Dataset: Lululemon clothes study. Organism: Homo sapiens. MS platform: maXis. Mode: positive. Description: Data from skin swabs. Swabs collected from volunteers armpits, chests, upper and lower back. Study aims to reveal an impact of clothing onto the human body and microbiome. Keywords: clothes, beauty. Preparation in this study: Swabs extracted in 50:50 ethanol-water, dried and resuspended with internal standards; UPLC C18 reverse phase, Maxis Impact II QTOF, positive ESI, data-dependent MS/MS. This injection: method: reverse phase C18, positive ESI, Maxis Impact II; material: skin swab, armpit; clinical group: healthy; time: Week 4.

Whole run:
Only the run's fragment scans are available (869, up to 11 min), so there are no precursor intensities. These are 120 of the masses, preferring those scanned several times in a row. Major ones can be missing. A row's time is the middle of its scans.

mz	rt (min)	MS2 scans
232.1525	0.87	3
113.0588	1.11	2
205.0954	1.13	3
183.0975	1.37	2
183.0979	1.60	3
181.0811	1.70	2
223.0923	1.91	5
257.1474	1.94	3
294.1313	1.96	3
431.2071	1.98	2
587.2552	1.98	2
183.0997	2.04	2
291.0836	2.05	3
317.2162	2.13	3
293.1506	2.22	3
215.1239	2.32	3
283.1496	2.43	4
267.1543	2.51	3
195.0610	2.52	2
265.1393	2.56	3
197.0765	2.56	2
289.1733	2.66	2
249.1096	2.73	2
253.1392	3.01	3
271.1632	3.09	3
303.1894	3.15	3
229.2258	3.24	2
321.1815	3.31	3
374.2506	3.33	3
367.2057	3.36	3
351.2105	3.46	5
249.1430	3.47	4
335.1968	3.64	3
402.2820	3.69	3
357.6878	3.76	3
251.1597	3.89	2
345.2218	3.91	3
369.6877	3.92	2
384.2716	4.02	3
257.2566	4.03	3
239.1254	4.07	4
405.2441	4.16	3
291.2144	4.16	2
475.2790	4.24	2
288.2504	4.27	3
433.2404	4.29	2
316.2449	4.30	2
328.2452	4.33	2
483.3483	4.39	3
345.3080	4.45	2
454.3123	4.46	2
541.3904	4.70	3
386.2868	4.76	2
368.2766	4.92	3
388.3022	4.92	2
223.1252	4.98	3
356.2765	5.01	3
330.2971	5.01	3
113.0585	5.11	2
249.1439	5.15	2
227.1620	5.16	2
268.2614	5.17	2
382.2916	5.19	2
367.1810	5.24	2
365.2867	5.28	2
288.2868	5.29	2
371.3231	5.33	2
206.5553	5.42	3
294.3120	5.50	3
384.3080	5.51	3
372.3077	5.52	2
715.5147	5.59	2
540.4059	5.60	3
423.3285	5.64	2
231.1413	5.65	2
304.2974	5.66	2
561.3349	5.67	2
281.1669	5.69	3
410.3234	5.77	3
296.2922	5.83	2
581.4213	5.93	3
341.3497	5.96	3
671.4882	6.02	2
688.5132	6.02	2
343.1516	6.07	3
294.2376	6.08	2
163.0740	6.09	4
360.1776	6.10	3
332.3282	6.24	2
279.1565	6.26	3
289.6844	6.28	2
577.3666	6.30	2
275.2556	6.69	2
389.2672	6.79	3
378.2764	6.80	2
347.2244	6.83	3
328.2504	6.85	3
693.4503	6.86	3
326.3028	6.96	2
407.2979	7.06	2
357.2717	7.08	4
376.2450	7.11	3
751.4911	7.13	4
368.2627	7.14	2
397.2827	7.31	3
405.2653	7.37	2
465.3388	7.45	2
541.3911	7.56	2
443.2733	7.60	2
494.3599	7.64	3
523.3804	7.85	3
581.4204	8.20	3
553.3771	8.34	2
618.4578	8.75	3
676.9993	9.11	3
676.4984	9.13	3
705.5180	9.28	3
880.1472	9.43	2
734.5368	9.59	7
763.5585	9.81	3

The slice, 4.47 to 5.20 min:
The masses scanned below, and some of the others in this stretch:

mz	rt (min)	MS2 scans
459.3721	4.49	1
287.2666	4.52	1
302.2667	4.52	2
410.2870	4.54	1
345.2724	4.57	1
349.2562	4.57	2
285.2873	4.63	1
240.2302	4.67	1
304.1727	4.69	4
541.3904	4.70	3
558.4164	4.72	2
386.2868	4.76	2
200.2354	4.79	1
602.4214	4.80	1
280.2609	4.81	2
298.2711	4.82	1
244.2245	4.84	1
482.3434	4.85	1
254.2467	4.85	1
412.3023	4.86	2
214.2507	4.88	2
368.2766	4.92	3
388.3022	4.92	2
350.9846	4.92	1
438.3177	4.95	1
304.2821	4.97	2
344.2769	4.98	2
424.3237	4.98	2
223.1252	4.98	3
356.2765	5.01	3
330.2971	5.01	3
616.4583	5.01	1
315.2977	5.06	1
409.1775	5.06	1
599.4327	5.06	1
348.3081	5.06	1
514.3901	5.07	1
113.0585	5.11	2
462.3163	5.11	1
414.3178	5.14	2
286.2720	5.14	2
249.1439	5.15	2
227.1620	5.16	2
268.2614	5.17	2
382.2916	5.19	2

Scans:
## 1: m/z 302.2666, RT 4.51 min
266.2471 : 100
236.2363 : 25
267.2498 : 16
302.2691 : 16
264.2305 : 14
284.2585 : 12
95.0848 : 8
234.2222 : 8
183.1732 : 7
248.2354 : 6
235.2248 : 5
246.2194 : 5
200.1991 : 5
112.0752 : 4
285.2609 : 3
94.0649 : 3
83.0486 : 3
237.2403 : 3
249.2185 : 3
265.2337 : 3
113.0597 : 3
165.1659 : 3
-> Tentatively the lipid SPB 17:1;O3 (C17H35NO3, [M+H]+). Confidence 0.65.
Assigned peaks: 95.0848 C7H11+; 183.1732 C12H23O+; 200.1991 C12H26NO+; 234.2222 C16H28N+; 236.2363 C16H30N+; 248.2354 C17H30N+ (3 H2O lost); 266.2471 C17H32NO+ (2 H2O lost); 284.2585 C17H34NO2+ (H2O lost); 302.2691 C17H36NO3+ precursor

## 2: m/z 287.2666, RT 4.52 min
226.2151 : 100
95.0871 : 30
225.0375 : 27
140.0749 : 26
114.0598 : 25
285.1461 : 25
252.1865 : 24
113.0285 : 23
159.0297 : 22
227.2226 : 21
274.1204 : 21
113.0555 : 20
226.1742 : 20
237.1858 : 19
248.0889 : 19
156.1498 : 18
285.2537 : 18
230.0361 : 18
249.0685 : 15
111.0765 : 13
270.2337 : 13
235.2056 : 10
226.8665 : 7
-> Ion formula probably C16H35N2O2+. A better scan would help confirm this. Much of the strong signal is not assigned to this ion.

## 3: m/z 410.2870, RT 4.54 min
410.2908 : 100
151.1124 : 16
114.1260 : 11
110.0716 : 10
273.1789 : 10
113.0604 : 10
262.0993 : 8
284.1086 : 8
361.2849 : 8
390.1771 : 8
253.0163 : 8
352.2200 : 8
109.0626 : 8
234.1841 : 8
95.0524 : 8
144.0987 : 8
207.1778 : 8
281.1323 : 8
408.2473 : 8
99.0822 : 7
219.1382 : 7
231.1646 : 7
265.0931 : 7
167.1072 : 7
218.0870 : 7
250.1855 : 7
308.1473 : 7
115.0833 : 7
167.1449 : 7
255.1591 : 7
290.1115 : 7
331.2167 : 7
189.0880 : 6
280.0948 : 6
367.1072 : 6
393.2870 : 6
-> The ion is C21H41NNaO5+. Another ion of the same compound would help confirm this.

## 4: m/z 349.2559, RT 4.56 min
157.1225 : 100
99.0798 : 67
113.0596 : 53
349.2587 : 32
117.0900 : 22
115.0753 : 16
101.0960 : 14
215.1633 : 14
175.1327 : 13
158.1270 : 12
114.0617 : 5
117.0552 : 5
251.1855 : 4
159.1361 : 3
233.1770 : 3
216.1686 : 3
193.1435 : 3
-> Ion formula probably C18H37O6+. A better scan would help confirm this. Confidence 0.84.
Assigned peaks: 99.0798 C6H11O+; 101.0960 C6H13O+; 113.0596 C6H9O2+; 115.0753 C6H11O2+; 117.0552 C5H9O3+; 117.0900 C6H13O2+; 157.1225 C9H17O2+; 175.1327 C9H19O3+; 215.1633 C12H23O3+; 349.2587 C18H37O6+ precursor

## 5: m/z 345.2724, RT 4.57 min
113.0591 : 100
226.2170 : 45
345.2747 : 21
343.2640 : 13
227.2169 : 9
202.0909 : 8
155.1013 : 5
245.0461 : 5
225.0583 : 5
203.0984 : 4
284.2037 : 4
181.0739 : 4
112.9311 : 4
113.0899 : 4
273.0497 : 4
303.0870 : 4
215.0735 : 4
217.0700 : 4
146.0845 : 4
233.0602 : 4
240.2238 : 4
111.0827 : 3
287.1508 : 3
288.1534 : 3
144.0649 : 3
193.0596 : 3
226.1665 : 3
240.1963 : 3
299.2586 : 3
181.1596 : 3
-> Ion formula probably C18H37N2O4+. A better scan would help confirm this. Confidence 0.72.
Assigned peaks: 113.0591 C6H9O2+; 226.2170 C14H28NO+; 345.2747 C18H37N2O4+ precursor
Possible structures for C18H36N2O4 [M+H]+ (probability): CCCCCCCCCCCC(=O)NCCN(CCO)CC(=O)O (0.32); other (0.68)

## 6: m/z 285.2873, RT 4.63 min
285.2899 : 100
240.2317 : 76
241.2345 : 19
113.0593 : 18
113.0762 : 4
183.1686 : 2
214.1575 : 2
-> Ion C17H37N2O+, likely [M+H]+ of C17H36N2O; structure open. A better scan would help confirm this. Confidence 0.76.
Assigned peaks: 240.2317 C15H30NO+ (C2H7N lost); 285.2899 C17H37N2O+ precursor
Possible structures for C17H36N2O [M+H]+ (probability): N-[2-(dimethylamino)ethyl]tridecanamide, CCCCCCCCCCCCC(=O)NCCN(C)C (0.13); N-[3-(Dimethylamino)propyl]dodecanamide, CCCCCCCCCCCC(=O)NCCCN(C)C (0.07); N-[3-(ethylamino)propyl]dodecanamide, CCCCCCCCCCCC(=O)NCCCNCC (0.06); other (0.74)

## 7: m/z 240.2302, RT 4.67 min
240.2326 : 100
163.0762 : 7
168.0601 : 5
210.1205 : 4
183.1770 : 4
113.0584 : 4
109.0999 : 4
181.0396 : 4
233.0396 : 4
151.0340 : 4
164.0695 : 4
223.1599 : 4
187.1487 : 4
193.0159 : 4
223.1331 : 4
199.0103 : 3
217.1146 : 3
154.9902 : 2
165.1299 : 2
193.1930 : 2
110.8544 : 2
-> Ion formula probably C15H30NO+. A better scan would help confirm this.

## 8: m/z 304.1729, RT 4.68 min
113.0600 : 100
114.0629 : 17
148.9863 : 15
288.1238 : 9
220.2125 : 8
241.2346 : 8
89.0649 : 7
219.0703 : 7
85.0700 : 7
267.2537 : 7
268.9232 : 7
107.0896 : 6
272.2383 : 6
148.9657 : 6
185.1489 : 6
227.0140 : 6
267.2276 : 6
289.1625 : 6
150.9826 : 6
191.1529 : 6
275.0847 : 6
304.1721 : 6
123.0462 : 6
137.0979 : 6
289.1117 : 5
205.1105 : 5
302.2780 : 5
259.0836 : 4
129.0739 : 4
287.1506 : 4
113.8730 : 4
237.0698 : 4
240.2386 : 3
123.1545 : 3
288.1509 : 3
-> Ion formula probably C14H26NO6+. A better scan would help confirm this. Confidence 0.70.
Assigned peaks: 113.0600 C6H9O2+; 137.0979 C9H13O+; 287.1506 C14H23O6+ (NH3 lost); 304.1721 C14H26NO6+ precursor

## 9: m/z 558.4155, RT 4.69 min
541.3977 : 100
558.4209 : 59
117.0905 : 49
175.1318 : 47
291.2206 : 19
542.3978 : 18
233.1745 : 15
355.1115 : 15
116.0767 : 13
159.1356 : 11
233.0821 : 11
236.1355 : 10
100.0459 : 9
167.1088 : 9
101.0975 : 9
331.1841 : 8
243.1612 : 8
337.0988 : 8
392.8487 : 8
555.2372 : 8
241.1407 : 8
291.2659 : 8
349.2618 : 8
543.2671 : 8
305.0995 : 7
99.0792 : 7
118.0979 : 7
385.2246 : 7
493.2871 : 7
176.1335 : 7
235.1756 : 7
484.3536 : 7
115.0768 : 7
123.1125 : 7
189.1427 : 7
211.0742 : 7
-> Ion formula probably C27H60NO10+. Another ion of the same compound would help confirm this. Confidence 0.73.
Assigned peaks: 99.0792 C6H11O+; 101.0975 C6H13O+; 115.0768 C6H11O2+; 117.0905 C6H13O2+; 175.1318 C9H19O3+; 233.1745 C12H25O4+; 241.1407 C13H21O4+; 243.1612 C13H23O4+; 291.2659 C20H35O+; 484.3536 C23H50NO9+ (C4H10O lost); 541.3977 C27H57O10+ (NH3 lost); 558.4209 C27H60NO10+ precursor

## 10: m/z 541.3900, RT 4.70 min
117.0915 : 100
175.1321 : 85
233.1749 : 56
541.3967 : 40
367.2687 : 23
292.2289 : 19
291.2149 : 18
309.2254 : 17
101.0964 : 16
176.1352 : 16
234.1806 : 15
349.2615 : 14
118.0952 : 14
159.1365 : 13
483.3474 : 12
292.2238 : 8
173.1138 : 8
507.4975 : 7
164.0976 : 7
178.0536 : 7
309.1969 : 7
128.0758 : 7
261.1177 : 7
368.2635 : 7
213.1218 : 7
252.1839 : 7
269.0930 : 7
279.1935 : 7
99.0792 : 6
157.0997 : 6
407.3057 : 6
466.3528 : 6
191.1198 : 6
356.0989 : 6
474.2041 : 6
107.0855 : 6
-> Likely PPG (9), CC(O)COC(C)COC(C)COC(C)COC(C)COC(C)COC(C)COC(C)COC(C)CO (C27H56O10, [M+H]+). Confidence 0.83.
Assigned peaks: 99.0792 C6H11O+; 101.0964 C6H13O+; 107.0855 C8H11+; 117.0915 C6H13O2+; 157.0997 C12H13+; 159.1365 C9H19O2+; 175.1321 C9H19O3+; 233.1749 C12H25O4+; 279.1935 C17H27O3+; 291.2149 C15H31O5+; 309.2254 C15H33O6+; 349.2615 C18H37O6+; 367.2687 C18H39O7+; 483.3474 C24H51O9+ (C3H6O lost); 541.3967 C27H57O10+ precursor
Possible structures for C27H56O10 [M+H]+ (probability): PPG (9), CC(O)COC(C)COC(C)COC(C)COC(C)COC(C)COC(C)COC(C)COC(C)CO (0.83); other (0.17)

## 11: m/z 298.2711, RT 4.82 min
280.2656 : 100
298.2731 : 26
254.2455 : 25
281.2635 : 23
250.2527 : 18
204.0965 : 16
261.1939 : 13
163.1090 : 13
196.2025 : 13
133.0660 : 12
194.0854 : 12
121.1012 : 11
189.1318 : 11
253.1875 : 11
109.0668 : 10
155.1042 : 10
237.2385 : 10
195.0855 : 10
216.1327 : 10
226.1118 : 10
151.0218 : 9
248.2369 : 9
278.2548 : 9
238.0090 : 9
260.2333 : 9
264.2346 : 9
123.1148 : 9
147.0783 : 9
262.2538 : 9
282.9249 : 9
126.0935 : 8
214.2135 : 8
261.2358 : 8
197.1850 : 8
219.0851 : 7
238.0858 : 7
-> Ion formula probably C18H36NO2+.

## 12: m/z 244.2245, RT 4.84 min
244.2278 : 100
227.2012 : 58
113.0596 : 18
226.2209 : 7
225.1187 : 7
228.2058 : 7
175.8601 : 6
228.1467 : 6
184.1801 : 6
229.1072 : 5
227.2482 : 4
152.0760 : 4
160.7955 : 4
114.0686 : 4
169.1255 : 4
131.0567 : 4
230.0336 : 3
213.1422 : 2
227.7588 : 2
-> Ion formula probably C14H30NO2+. A better scan would help confirm this. Confidence 0.86.
Assigned peaks: 113.0596 C6H9O2+; 227.2012 C14H27O2+ (NH3 lost); 244.2278 C14H30NO2+ precursor

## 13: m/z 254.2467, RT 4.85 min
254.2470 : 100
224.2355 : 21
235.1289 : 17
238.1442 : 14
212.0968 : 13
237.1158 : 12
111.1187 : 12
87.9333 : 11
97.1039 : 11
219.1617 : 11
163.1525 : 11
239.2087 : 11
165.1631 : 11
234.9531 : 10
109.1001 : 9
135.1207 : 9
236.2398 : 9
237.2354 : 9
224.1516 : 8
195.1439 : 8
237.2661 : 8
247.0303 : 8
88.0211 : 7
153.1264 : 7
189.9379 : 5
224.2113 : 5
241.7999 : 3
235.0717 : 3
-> Ion formula probably C16H32NO+.

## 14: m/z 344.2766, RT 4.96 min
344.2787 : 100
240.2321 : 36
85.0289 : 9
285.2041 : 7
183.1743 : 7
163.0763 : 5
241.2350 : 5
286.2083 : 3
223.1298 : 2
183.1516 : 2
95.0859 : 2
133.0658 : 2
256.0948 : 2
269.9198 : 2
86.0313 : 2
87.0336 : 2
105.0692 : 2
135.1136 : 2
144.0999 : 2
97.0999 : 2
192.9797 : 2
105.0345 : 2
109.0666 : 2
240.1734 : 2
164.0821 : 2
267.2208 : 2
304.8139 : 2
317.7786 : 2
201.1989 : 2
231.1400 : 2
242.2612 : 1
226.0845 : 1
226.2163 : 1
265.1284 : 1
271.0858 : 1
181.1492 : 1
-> The ion is C19H38NO4+. Confidence 0.93. Likely class: Fatty Acyls. A better scan would help confirm this.
Assigned peaks: 85.0289 C4H5O2+; 95.0859 C7H11+; 97.0999 C7H13+; 105.0345 C7H5O+; 105.0692 C8H9+; 109.0666 C7H9O+; 133.0658 C9H9O+; 163.0763 C10H11O2+; 183.1743 C12H23O+; 240.2321 C15H30NO+; 285.2041 C16H29O4+ (C3H9N lost); 344.2787 C19H38NO4+ precursor

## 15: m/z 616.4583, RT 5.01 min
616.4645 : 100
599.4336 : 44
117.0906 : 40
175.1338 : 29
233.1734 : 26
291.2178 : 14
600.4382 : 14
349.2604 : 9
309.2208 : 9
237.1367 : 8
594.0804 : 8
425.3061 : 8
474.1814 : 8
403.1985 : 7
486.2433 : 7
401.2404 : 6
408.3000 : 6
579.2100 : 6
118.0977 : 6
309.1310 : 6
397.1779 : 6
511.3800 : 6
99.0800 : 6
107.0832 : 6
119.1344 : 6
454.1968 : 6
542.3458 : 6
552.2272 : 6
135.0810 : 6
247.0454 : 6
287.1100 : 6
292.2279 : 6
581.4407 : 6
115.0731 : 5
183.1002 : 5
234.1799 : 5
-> [M+NH4]+ of C30H62O11; a weak lead is PPG (10), CC(O)COC(C)COC(C)COC(C)COC(C)COC(C)COC(C)COC(C)COC(C)COC(C)CO or something close to it. A better scan would help confirm this. Confidence 0.68.
Assigned peaks: 99.0800 C6H11O+; 117.0906 C6H13O2+; 135.0810 C9H11O+; 175.1338 C9H19O3+; 183.1002 C10H15O3+; 233.1734 C12H25O4+; 291.2178 C15H31O5+; 292.2279 C18H30NO2+; 309.2208 C22H29O+; 401.2404 C17H37O10+; 425.3061 C21H45O8+; 511.3800 C26H55O9+; 599.4336 C30H63O11+ (NH3 lost); 616.4645 C30H66NO11+ precursor
Possible structures for C30H62O11 [M+NH4]+ (probability): PPG (10), CC(O)COC(C)COC(C)COC(C)COC(C)COC(C)COC(C)COC(C)COC(C)COC(C)CO (0.27); CC(O)COC(C)COC(C)COC(C)COC(C)COCC(C)OCC(C)OCC(C)OCC(C)OCC(C)O (0.03); other (0.70)

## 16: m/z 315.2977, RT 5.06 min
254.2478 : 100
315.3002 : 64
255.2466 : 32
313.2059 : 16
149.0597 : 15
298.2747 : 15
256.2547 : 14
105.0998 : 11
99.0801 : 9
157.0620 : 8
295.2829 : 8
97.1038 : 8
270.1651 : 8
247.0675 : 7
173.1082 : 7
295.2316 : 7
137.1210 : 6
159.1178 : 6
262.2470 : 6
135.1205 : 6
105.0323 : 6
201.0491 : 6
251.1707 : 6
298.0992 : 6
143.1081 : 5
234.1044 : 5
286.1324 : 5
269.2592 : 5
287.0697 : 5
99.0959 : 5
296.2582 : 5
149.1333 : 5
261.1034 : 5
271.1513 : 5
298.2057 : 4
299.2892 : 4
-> Ion formula probably C18H39N2O2+. A better scan would help confirm this. Confidence 0.78.
Assigned peaks: 99.0801 C6H11O+; 143.1081 C8H15O2+; 149.1333 C11H17+; 159.1178 C12H15+; 254.2478 C16H32NO+ (C2H7NO lost); 269.2592 C16H33N2O+ (C2H6O lost); 298.2747 C18H36NO2+ (NH3 lost); 315.3002 C18H39N2O2+ precursor

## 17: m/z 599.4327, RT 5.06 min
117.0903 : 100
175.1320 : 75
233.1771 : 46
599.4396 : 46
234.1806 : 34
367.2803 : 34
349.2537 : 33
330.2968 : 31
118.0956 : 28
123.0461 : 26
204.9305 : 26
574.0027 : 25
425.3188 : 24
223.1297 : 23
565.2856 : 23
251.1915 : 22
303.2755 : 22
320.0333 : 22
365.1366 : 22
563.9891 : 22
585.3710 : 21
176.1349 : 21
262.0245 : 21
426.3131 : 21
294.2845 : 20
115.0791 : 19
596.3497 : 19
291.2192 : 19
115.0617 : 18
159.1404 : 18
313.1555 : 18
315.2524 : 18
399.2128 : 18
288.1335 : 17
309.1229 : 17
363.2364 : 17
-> Appears at about the same time as scan 15, and together they fit one molecule, C30H62O11, as [M+NH4]+ there and [M+H]+ here. The ion is then C30H63O11+.

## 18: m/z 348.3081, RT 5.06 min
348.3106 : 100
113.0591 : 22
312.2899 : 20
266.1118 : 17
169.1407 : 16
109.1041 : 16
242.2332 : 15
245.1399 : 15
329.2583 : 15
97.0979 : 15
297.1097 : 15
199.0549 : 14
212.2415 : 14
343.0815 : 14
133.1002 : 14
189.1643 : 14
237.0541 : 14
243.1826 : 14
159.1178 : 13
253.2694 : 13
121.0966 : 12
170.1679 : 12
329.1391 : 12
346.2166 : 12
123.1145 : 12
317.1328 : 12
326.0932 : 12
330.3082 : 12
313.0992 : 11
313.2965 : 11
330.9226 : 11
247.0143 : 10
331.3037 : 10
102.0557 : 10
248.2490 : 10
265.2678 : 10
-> Ion formula probably C19H42NO4+. Another ion of the same compound would help confirm this. Much of the strong signal is not assigned to this ion.

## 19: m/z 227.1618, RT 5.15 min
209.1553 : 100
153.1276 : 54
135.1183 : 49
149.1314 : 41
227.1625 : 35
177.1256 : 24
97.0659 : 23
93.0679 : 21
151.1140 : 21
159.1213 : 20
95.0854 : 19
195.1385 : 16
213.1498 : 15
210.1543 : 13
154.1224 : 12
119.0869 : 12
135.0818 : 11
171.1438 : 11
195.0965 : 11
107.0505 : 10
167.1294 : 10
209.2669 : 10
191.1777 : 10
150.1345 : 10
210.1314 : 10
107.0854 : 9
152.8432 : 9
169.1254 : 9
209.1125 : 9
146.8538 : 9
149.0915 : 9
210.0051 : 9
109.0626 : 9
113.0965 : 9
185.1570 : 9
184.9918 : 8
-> Ion formula probably C13H23O3+. Confidence 0.86.
Assigned peaks: 95.0854 C7H11+; 97.0659 C6H9O+; 107.0505 C7H7O+; 107.0854 C8H11+; 113.0965 C7H13O+; 119.0869 C9H11+; 135.1183 C10H15+ (C3H8O3 lost); 149.1314 C11H17+ (C2H6O3 lost); 153.1276 C10H17O+ (C3H6O2 lost); 177.1256 C12H17O+; 195.1385 C12H19O2+ (CH4O lost); 209.1553 C13H21O2+ (H2O lost); 213.1498 C12H21O3+ (CH2 lost); 227.1625 C13H23O3+ precursor
Possible structures for C13H22O3 [M+H]+ (probability): Methyl dihydrojasmonate, CCCCCC1C(=O)CCC1CC(=O)OC (0.19); Methyl cucurbate, CCC=CCC1C(O)CCC1CC(=O)OC (0.03); CCCCC1OC2CC(CC(=O)OC)C1C2 (0.03); other (0.75)

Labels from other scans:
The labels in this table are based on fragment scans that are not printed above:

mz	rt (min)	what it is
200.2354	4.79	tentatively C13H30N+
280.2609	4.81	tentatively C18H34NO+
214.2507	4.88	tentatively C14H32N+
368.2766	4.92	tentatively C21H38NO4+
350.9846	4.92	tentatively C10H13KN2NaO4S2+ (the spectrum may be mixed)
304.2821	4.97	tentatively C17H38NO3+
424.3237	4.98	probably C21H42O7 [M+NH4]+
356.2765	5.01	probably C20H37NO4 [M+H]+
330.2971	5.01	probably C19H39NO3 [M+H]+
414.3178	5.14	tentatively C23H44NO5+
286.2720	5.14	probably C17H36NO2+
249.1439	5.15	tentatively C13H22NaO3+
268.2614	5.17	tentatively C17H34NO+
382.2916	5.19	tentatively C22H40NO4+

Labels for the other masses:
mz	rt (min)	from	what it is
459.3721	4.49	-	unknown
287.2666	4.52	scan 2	tentatively C16H35N2O2+ (the spectrum may be mixed)
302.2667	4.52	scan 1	tentatively SPB 17:1;O3, C17H35NO3 [M+H]+
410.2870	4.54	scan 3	probably C21H41NNaO5+
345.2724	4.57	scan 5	tentatively C18H37N2O4+
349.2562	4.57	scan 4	tentatively C18H37O6+
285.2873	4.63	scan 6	probably C17H36N2O [M+H]+
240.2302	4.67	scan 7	tentatively C15H30NO+
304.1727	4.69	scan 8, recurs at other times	tentatively C14H26NO6+ (perhaps background, or a peak's tail)
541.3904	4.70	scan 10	likely PPG (9), C27H56O10 [M+H]+, usually a lab contaminant
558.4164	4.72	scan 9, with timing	probably [M+NH4]+ of the molecule that gives 541.3904 (likely PPG (9)), usually a lab contaminant
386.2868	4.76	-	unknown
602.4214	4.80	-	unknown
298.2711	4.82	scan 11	tentatively C18H36NO2+
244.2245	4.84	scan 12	tentatively C14H30NO2+
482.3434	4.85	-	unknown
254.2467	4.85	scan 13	tentatively C16H32NO+
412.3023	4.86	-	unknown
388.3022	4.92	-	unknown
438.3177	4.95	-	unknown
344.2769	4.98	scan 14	probably C19H38NO4+
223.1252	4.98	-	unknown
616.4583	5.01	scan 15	tentatively PPG (10) or an isomer, C30H62O11 [M+NH4]+, usually a lab contaminant
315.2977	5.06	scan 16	tentatively C18H39N2O2+
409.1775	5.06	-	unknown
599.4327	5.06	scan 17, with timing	probably [M+H]+ of the molecule that gives 616.4583 (tentatively PPG (10) or an isomer), usually a lab contaminant
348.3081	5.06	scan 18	tentatively C19H42NO4+ (the spectrum may be mixed)
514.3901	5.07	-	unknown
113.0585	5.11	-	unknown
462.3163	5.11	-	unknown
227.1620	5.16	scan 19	tentatively C13H23O3+

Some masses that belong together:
- At 4.70 min, 2 masses probably come from one molecule, likely PPG (9) (C27H56O10), usually a lab contaminant: 541.3904 [M+H]+ and 558.4164 [M+NH4]+.
- At 5.01 min, 2 masses probably come from one molecule, tentatively PPG (10) or an isomer (C30H62O11), usually a lab contaminant: 616.4583 [M+NH4]+ and 599.4327 [M+H]+.